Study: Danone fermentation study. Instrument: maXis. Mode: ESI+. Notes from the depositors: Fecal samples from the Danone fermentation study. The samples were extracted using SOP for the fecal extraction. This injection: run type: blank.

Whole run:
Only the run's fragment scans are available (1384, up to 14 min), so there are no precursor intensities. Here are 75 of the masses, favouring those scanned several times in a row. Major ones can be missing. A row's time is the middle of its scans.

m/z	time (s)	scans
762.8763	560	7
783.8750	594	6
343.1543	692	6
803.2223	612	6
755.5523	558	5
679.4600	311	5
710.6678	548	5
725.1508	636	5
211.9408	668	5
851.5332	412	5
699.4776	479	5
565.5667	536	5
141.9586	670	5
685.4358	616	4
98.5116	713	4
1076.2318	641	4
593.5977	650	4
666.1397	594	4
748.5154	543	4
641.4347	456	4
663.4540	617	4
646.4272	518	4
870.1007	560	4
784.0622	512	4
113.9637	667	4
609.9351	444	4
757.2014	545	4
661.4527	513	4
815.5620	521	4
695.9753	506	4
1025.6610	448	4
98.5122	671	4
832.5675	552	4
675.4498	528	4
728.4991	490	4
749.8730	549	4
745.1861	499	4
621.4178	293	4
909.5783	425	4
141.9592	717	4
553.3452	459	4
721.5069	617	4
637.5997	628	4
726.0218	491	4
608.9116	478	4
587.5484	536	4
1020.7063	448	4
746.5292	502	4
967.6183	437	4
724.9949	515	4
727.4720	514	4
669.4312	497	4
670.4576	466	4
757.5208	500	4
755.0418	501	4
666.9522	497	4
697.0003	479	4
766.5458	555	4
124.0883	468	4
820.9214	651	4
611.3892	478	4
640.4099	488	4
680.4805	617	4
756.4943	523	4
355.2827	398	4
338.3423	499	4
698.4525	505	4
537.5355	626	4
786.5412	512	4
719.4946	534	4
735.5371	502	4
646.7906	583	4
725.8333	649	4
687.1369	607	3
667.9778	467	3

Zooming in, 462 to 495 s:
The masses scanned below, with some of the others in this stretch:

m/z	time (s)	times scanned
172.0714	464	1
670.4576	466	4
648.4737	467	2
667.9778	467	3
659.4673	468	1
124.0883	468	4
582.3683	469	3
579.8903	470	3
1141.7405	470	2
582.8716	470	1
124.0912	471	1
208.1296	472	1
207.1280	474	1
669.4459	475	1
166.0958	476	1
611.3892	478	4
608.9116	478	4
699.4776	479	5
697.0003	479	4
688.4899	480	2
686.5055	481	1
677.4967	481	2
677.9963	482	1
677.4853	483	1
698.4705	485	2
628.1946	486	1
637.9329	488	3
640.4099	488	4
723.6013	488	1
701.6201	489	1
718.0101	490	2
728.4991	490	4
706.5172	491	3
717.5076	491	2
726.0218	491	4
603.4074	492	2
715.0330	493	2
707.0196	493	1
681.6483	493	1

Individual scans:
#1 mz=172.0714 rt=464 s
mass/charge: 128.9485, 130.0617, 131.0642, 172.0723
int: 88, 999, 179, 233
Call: C6H10N3O3+; most likely C6H9N3O3 as [M+H]+. No structure assigned. (p = 0.90).
Assigned peaks:
- 130.0617 = C4H8N3O2+ (C2H2O lost)
- 172.0723 = precursor

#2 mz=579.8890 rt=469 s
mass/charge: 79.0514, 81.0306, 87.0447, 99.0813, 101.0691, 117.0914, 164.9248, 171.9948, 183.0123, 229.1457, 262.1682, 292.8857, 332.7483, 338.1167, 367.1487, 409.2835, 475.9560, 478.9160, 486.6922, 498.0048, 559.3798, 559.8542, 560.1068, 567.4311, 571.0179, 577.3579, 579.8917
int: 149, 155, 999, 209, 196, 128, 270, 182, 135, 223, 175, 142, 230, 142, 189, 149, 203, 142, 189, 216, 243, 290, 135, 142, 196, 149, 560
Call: Fragments with one fitting formula: 117.0914 C6H13O2+, 87.0447 C4H7O2+. No formula scored well. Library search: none.

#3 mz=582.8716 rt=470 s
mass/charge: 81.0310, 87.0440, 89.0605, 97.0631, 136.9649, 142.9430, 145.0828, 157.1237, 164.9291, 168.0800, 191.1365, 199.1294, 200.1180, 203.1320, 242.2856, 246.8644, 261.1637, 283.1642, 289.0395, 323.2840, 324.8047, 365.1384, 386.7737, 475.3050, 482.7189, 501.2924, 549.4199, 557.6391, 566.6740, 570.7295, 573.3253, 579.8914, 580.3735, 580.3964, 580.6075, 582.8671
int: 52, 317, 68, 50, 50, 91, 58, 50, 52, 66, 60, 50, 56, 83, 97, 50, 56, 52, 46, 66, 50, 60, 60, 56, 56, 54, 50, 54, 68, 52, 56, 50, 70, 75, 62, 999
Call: Fragments with one fitting formula: 89.0605 C4H9O2+, 87.0440 C4H7O2+. No formula scored well. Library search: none.

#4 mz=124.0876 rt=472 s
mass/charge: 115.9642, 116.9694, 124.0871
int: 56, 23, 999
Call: Ion formula probably C6H10N3+. This scan alone may not settle the call.

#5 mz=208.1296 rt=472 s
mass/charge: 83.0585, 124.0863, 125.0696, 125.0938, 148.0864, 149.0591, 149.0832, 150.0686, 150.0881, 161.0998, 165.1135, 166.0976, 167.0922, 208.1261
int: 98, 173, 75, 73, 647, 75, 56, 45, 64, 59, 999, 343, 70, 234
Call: Fragments with one fitting formula: 148.0864 C8H10N3+. No formula scored well. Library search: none.

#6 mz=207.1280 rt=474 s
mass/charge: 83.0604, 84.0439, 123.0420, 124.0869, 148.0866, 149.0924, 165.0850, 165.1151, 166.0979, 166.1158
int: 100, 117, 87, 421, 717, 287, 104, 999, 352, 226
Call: No formula scored well. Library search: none.

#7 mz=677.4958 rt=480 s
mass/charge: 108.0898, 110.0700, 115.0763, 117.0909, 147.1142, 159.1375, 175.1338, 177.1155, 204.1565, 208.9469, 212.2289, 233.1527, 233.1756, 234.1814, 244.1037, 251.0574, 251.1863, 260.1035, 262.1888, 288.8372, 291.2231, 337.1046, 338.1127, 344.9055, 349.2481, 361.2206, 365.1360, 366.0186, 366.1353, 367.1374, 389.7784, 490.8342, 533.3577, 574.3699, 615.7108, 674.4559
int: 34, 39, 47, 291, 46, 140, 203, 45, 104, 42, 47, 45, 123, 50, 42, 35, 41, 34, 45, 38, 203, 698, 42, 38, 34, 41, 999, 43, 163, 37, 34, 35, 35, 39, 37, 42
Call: Ion formula probably C40H69O8+. This scan alone may not settle the call.

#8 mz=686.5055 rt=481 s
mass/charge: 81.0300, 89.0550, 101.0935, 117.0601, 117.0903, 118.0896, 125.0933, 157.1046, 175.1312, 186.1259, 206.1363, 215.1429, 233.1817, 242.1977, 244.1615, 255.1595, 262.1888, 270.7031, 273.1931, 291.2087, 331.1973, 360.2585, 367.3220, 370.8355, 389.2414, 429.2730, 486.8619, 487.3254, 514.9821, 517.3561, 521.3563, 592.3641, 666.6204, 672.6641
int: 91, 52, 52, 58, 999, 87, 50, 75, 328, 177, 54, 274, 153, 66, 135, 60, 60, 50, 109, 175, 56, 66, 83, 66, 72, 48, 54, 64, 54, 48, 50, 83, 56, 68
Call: Ion formula probably C34H72NO12+. This spectrum alone may not be enough to confirm it. (p = 0.67).
Possible structures for C34H68O12 [M+NH4]+ (probability):
- CCCCCCCCCCCCCC(=O)OCCOCCOCCOCCOCCOCCOCCOCCOCCOCCO (0.31)
- none of these (0.69)
Assigned peaks:
- 117.0903 = C6H13O2+
- 215.1429 = C15H19O+
- 255.1595 = C14H23O4+
- 291.2087 = C22H27+
- 367.3220 = C23H43O3+

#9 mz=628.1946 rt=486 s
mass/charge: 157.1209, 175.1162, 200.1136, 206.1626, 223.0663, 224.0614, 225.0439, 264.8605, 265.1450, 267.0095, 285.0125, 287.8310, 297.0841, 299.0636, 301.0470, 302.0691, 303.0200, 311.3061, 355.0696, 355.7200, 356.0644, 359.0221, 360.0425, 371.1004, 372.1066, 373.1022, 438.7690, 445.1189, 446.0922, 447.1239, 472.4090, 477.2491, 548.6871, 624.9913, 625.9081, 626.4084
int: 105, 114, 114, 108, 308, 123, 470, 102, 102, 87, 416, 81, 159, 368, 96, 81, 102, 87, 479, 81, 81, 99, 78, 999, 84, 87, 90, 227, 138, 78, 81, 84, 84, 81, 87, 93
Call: Reads as siloxane background ion. This scan alone may not settle the call. (p = 0.93)

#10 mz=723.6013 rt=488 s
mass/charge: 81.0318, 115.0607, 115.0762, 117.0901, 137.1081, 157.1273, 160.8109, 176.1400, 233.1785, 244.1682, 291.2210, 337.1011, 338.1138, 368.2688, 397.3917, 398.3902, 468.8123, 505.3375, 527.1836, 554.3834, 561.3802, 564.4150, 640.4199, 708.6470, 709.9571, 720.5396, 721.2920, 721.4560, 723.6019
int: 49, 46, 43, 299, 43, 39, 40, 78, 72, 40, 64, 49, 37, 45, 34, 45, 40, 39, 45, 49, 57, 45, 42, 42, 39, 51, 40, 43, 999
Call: Ion formula probably C44H80N2NaO4+. This ion alone may not settle the call.

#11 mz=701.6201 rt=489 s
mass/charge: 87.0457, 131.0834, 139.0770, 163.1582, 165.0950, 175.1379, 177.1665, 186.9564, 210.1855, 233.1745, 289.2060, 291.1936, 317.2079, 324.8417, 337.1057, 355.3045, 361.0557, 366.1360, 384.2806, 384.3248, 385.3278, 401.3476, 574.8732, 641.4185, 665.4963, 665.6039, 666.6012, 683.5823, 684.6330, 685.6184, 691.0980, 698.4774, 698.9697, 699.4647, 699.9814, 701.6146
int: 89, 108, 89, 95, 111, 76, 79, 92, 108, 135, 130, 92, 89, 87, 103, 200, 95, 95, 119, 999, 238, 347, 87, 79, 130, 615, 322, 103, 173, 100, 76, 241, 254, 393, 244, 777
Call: Ion formula probably C44H81N2O4+.

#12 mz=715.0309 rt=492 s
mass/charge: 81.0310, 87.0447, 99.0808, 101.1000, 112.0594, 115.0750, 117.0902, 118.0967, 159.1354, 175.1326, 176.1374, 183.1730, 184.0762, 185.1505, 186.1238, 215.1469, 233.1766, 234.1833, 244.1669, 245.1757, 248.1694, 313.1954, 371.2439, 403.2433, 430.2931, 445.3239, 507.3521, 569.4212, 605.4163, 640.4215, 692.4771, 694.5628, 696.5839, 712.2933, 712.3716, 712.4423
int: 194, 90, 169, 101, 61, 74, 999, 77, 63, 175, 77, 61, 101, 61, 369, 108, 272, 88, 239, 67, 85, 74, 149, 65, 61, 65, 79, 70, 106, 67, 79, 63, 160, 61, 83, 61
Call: Fragments with one fitting formula: 118.0967 C4H12N3O+, 99.0808 C6H11O+, 87.0447 C4H7O2+. No formula scored well. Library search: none.

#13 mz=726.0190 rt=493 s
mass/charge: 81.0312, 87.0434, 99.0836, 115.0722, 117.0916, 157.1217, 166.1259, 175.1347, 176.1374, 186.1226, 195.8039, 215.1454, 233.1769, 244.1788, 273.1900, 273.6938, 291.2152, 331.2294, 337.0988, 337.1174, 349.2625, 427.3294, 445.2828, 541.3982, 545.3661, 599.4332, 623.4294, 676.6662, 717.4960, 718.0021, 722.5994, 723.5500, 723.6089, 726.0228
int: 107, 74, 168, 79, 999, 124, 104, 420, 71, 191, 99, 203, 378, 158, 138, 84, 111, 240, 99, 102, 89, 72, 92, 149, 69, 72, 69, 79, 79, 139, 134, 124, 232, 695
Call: Fragments with one fitting formula: 117.0916 C6H13O2+, 87.0434 C4H7O2+. No formula scored well. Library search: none.

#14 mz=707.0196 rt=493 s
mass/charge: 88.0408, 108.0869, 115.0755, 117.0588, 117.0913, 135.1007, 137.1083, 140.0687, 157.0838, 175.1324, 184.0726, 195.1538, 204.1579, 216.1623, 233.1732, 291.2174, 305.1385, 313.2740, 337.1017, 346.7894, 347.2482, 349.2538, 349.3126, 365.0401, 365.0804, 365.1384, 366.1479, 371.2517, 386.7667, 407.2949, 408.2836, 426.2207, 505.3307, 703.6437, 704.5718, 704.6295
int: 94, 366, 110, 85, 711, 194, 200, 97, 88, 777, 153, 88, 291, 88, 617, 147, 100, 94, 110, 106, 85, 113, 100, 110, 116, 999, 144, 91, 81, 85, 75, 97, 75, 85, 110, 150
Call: Fragments with one fitting formula: 135.1007 C6H15O3+, 117.0913 C6H13O2+, 115.0755 C6H11O2+. No formula scored well. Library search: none.

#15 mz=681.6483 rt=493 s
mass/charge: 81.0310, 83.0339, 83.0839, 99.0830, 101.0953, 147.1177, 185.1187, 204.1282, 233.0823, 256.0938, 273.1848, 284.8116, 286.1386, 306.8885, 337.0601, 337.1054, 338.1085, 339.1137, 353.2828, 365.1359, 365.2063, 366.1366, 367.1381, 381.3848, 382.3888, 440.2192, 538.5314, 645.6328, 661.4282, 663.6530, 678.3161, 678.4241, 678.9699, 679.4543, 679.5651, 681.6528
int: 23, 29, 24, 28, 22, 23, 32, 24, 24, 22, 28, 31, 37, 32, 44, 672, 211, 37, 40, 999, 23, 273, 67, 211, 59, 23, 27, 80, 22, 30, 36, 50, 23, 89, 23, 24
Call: Ion formula probably C42H85N2O4+.

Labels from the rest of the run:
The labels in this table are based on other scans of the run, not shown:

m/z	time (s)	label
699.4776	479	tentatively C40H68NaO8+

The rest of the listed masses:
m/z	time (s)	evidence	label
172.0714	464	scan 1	probably C6H9N3O3 [M+H]+
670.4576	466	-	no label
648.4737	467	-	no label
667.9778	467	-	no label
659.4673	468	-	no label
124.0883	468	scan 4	tentatively C6H10N3+
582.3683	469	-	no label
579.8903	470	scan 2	no label
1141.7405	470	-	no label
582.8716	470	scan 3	no label
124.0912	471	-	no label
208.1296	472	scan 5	no label
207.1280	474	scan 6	no label
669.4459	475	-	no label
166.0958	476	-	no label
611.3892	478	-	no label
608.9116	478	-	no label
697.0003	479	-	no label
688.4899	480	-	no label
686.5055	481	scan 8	tentatively C34H72NO12+
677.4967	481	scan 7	tentatively C40H69O8+
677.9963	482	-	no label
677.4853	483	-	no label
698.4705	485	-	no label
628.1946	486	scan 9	probably a siloxane background ion
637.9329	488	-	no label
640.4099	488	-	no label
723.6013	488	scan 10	tentatively C44H80N2NaO4+
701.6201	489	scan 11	tentatively C44H81N2O4+
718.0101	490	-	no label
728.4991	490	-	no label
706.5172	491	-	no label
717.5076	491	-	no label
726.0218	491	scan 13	no label
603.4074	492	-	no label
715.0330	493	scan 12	no label
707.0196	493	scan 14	no label
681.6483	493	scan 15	tentatively C42H85N2O4+